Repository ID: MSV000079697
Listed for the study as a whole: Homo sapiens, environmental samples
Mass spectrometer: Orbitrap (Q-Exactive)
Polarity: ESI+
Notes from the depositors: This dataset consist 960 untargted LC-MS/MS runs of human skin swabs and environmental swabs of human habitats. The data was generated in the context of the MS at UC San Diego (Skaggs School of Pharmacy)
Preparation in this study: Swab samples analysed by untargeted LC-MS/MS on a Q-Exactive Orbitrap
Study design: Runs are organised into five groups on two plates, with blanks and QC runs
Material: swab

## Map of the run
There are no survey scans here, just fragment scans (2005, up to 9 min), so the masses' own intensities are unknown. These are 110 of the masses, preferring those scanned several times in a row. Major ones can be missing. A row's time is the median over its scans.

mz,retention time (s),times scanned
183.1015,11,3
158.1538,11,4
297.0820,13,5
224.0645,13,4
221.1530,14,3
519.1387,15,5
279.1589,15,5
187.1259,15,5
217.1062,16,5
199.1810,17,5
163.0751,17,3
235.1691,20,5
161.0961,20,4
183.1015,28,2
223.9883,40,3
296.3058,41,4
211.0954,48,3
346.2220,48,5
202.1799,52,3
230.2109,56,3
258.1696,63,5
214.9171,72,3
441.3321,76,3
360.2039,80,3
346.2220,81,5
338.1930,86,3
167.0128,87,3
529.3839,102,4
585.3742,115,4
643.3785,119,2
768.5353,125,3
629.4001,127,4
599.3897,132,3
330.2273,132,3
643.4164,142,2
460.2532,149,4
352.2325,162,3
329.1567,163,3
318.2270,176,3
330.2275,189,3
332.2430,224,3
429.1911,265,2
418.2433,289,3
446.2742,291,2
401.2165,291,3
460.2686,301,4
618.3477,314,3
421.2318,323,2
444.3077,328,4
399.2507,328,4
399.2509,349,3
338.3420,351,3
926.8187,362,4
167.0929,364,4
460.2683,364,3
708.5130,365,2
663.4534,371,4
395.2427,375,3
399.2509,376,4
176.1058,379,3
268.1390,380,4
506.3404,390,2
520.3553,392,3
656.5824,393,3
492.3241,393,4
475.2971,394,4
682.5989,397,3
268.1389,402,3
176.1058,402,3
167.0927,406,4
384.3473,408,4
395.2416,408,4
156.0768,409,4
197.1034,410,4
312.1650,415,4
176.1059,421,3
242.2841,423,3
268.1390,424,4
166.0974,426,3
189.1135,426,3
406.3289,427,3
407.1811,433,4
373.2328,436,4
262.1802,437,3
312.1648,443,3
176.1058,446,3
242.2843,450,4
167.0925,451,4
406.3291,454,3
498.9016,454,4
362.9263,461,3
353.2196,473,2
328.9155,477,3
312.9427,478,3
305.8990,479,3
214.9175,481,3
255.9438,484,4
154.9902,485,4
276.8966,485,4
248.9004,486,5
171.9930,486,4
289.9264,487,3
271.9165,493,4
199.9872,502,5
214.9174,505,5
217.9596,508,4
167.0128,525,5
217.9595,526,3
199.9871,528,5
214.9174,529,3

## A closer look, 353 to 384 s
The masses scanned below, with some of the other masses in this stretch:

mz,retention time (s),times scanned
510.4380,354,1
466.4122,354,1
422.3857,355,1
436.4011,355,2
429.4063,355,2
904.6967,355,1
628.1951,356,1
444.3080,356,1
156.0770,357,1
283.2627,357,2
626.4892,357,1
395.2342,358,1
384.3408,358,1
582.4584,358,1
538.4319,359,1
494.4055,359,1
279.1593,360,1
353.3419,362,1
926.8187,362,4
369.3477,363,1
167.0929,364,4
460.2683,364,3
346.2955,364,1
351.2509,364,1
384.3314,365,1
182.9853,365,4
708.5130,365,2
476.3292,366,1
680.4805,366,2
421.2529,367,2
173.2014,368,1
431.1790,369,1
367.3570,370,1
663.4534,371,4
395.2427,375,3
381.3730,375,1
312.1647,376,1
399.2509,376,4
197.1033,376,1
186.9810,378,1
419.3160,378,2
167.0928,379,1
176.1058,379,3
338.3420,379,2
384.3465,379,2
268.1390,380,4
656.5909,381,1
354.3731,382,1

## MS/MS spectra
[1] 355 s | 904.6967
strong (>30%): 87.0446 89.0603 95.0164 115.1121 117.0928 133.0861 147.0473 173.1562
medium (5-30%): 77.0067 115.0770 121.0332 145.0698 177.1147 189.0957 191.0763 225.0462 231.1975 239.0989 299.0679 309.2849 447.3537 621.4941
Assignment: Best ion formula, uncertain: C46H98NO15+. This scan alone may not settle the call.

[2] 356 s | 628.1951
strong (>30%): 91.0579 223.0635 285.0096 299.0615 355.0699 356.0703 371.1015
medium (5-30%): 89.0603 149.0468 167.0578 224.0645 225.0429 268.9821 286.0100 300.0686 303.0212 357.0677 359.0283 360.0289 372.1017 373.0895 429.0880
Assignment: Reads as siloxane background ion. (p = 0.95)

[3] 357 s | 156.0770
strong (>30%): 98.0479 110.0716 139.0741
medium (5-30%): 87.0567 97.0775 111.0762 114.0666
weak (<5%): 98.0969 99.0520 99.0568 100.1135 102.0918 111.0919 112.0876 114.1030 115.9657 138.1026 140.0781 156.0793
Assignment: [M+H]+ of C6H9N3O2, probably histidine, NC(Cc1c[nH]cn1)C(=O)O. (p = 0.75).
Ranked candidates for C6H9N3O2 [M+H]+: histidine, NC(Cc1c[nH]cn1)C(=O)O 0.75; something else 0.25
Peaks: 110.0716 C5H8N3+ histidine immonium; 114.0666 C4H8N3O+ loss of C2H2O; 139.0741 C6H9N3O+•

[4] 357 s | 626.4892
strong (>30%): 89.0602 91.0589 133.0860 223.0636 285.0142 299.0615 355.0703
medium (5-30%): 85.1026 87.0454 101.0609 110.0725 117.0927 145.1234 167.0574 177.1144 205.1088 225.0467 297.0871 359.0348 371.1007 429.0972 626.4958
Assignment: Reads as siloxane background ion. (p = 0.95)

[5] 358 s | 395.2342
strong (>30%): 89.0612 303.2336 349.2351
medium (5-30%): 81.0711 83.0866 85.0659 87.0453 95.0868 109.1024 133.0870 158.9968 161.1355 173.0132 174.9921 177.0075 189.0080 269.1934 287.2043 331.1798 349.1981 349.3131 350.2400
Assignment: Low-mass fragments fit 133.0870 C6H13O3+, 83.0866 C6H11+.

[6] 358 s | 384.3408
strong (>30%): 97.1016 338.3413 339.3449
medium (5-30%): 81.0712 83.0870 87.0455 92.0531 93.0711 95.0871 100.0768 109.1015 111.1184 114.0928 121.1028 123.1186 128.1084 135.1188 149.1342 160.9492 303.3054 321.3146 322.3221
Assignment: Low-mass fragments fit 109.1015 C8H13+, 100.0768 C5H10NO+, 97.1016 C7H13+.

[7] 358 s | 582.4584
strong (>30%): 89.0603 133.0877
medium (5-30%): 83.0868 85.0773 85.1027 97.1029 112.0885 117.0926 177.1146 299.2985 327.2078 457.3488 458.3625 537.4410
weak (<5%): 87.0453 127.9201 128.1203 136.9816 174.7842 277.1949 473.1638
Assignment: The ion is C30H64NO9+. This scan alone may not settle the call.

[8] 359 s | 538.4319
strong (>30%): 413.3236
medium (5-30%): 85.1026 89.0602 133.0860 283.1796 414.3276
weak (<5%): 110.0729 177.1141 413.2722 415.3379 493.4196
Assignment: Best ion formula, uncertain: C28H60NO8+. This scan alone may not settle the call. Some main peaks are unassigned, so the spectrum may be mixed.

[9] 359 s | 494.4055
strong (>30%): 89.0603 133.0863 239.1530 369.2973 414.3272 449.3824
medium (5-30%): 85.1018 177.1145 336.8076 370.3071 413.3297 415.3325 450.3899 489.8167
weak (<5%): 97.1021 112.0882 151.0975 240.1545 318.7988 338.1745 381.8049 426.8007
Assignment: Best ion formula, uncertain: C26H56NO7+. This scan alone may not settle the call. (p = 0.79).
Peaks: 85.1018 C6H13+; 97.1021 C7H13+; 151.0975 C6H15O4+; 239.1530 C13H21NO3+•

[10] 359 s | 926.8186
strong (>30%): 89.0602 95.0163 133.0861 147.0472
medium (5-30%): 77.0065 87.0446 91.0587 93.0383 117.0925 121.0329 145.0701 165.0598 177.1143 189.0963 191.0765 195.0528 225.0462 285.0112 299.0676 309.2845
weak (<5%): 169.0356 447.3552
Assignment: Low-mass fragments fit 89.0602 C4H9O2+, 87.0446 C4H7O2+.

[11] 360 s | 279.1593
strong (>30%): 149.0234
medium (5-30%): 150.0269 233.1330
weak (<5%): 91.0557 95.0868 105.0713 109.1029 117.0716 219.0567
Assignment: Ion C16H23O4+, likely [M+H]+ of C16H22O4; structure open. (p = 0.81). Likely class: Benzene and substituted derivatives. This scan alone may not settle the call.
Peaks: 149.0234 C8H5O3+

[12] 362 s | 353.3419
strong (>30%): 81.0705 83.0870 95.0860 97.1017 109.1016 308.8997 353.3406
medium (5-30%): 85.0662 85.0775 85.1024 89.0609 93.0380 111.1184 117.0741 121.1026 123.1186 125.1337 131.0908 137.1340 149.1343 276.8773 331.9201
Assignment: Low-mass fragments fit 125.1337 C9H17+, 109.1016 C8H13+, 97.1017 C7H13+, 95.0860 C7H11+, 81.0705 C6H9+.

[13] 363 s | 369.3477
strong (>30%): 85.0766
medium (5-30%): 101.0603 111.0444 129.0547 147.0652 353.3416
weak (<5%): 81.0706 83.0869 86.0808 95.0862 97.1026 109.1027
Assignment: Best ion formula, uncertain: C22H45N2O2+. (p = 0.62).
Ranked candidates for C22H44N2O2 [M+H]+: CCCCCCCCCCCCCCCCCC(=O)NCCCC(N)=O (in silico) 0.17; something else 0.83
Peaks: 85.0766 C4H9N2+; 101.0603 C5H9O2+; 111.0444 C6H7O2+

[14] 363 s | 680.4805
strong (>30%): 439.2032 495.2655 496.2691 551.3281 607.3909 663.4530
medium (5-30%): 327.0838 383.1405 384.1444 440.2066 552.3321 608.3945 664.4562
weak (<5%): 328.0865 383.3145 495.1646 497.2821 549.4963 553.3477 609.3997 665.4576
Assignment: [M+NH4]+ of C42H63O4P, probably Tris(2,4-di-tert-butylphenyl)phosphate, CC(C)(C)c1ccc(OP(=O)(Oc2ccc(C(C)(C)C)cc2C(C)(C)C)Oc2ccc(C(C)(C)C)cc2C(C)(C)C)c(C(C)(C)C)c1. (p = 0.85).
Ranked candidates for C42H63O4P [M+NH4]+: Tris(2,4-di-tert-butylphenyl)phosphate, CC(C)(C)c1ccc(OP(=O)(Oc2ccc(C(C)(C)C)cc2C(C)(C)C)Oc2ccc(C(C)(C)C)cc2C(C)(C)C)c(C(C)(C)C)c1 0.85; something else 0.15
Peaks: 383.1405 C22H24O4P+; 439.2032 C26H32O4P+; 495.2655 C30H40O4P+; 551.3281 C34H48O4P+; 607.3909 C38H56O4P+ loss of C4H11N; 663.4530 C42H64O4P+ loss of NH3

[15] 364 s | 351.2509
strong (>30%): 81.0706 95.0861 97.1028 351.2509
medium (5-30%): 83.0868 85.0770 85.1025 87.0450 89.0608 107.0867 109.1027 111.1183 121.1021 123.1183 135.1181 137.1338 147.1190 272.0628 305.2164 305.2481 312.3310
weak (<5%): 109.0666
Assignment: The ion is C19H36NaO4+. Another ion of the same compound would help confirm this.

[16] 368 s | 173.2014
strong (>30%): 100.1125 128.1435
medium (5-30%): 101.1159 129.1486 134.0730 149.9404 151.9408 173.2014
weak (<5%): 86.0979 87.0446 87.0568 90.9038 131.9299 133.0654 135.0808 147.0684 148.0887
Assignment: Best ion formula, uncertain: C10H25N2+. The call may need more than this one scan. (p = 0.69).
Peaks: 100.1125 C6H14N+ loss of C4H11N; 128.1435 C8H18N+ loss of C2H7N; 173.2014 C10H25N2+ precursor

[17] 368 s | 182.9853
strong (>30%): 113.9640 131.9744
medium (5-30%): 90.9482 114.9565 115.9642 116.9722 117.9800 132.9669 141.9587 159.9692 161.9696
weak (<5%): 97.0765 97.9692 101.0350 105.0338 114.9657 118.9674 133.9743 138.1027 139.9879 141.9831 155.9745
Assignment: Reads as inorganic or metal-containing ion. (p = 0.80)

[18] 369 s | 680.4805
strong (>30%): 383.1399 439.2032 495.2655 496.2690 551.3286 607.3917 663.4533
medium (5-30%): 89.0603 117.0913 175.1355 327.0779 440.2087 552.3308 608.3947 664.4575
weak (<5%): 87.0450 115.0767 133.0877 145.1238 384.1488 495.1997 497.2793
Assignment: [M+NH4]+ of C42H63O4P, probably Tris(2,4-di-tert-butylphenyl)phosphate, CC(C)(C)c1ccc(OP(=O)(Oc2ccc(C(C)(C)C)cc2C(C)(C)C)Oc2ccc(C(C)(C)C)cc2C(C)(C)C)c(C(C)(C)C)c1. (p = 0.85). Likely class: Organic phosphoric acids and derivatives.
Ranked candidates for C42H63O4P [M+NH4]+: Tris(2,4-di-tert-butylphenyl)phosphate, CC(C)(C)c1ccc(OP(=O)(Oc2ccc(C(C)(C)C)cc2C(C)(C)C)Oc2ccc(C(C)(C)C)cc2C(C)(C)C)c(C(C)(C)C)c1 0.85; something else 0.15
Peaks: 327.0779 C18H16O4P+; 383.1399 C22H24O4P+; 439.2032 C26H32O4P+; 495.2655 C30H40O4P+; 551.3286 C34H48O4P+; 607.3917 C38H56O4P+ loss of C4H11N; 663.4533 C42H64O4P+ loss of NH3

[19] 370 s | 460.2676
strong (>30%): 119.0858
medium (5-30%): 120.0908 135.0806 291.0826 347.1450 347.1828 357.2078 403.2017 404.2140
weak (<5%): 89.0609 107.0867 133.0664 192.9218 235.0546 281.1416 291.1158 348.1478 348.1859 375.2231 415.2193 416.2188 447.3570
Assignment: Low-mass fragments fit 119.0858 C9H11+. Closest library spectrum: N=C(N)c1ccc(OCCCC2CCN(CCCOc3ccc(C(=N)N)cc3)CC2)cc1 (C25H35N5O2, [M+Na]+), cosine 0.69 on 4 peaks; too weak to name it.

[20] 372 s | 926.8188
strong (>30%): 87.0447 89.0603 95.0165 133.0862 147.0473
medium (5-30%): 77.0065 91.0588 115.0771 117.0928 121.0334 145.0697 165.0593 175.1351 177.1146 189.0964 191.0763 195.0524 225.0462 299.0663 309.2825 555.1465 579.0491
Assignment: Best ion formula, uncertain: C57H109NNaO6+. Another ion of the same compound would help confirm this.

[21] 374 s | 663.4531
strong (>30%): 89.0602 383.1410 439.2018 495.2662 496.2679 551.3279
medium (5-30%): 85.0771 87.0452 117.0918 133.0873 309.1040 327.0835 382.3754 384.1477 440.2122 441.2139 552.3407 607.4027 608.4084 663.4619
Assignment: Appears at about the same time as scan 14, and the two masses fit one molecule, C42H63O4P, as [M+NH4]+ there and [M+H]+ here. [M+H]+ of C42H63O4P, probably Tris(2,4-di-tert-butylphenyl)phosphate, CC(C)(C)c1ccc(OP(=O)(Oc2ccc(C(C)(C)C)cc2C(C)(C)C)Oc2ccc(C(C)(C)C)cc2C(C)(C)C)c(C(C)(C)C)c1.

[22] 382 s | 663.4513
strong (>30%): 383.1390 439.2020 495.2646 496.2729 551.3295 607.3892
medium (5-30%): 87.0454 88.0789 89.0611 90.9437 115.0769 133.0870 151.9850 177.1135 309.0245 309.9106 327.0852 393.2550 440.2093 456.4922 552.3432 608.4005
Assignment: This mass peaks at the same time as that of scan 14, and together they fit one molecule, C42H63O4P, as [M+NH4]+ there and [M+H]+ here. The ion is then C42H64O4P+.

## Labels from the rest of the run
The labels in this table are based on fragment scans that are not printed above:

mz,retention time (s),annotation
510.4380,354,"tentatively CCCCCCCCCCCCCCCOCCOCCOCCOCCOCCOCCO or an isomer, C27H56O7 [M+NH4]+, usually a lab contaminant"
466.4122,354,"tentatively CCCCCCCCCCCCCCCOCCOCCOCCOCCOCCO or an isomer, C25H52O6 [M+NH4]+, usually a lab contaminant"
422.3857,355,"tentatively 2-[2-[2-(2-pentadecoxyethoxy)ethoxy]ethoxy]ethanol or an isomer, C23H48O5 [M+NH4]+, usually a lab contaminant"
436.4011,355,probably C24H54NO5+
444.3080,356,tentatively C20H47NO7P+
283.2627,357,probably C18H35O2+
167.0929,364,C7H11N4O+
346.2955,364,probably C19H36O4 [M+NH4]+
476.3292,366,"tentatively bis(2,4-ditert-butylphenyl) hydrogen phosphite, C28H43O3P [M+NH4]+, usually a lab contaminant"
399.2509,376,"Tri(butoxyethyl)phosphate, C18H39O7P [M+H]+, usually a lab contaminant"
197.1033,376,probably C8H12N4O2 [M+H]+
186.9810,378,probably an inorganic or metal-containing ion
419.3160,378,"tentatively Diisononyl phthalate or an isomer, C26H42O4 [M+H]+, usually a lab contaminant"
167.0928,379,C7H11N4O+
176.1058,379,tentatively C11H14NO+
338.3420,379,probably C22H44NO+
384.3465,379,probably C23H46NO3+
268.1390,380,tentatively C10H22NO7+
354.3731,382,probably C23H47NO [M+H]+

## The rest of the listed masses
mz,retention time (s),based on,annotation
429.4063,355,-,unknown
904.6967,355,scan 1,tentatively C46H98NO15+
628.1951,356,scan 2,probably a siloxane background ion
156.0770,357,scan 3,"likely histidine, C6H9N3O2 [M+H]+"
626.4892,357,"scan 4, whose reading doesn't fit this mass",unknown
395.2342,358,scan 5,unknown
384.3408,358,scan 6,unknown
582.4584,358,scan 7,probably C30H64NO9+
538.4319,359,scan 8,tentatively C28H60NO8+ (the spectrum may be mixed)
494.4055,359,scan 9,tentatively C26H56NO7+
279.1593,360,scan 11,probably C16H22O4 [M+H]+
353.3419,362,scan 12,unknown
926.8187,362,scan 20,tentatively C57H109NNaO6+
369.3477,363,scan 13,tentatively C22H45N2O2+
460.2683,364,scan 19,unknown
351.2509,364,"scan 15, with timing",probably [M+Na]+ of the molecule that gives 346.2955 (C19H36O4)
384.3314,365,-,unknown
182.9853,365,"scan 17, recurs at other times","probably an inorganic or metal-containing ion (perhaps background, or a peak's tail)"
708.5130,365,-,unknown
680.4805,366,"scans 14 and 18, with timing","probably [M+NH4]+ of the molecule that gives 663.4534 (likely Tris(2,4-di-tert-butylphenyl)phosphate), usually a lab contaminant"
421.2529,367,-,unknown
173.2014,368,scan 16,tentatively C10H25N2+
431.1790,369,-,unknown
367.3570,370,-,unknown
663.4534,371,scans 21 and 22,"likely Tris(2,4-di-tert-butylphenyl)phosphate, C42H63O4P [M+H]+, usually a lab contaminant"
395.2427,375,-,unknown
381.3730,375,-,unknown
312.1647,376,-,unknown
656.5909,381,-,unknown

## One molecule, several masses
- At 364 s, 2 masses probably come from one molecule, C19H36O4: 346.2955 [M+NH4]+ and 351.2509 [M+Na]+.
- At 371 s, 2 masses probably come from one molecule, likely Tris(2,4-di-tert-butylphenyl)phosphate (C42H63O4P), usually a lab contaminant: 663.4534 [M+H]+ and 680.4805 [M+NH4]+.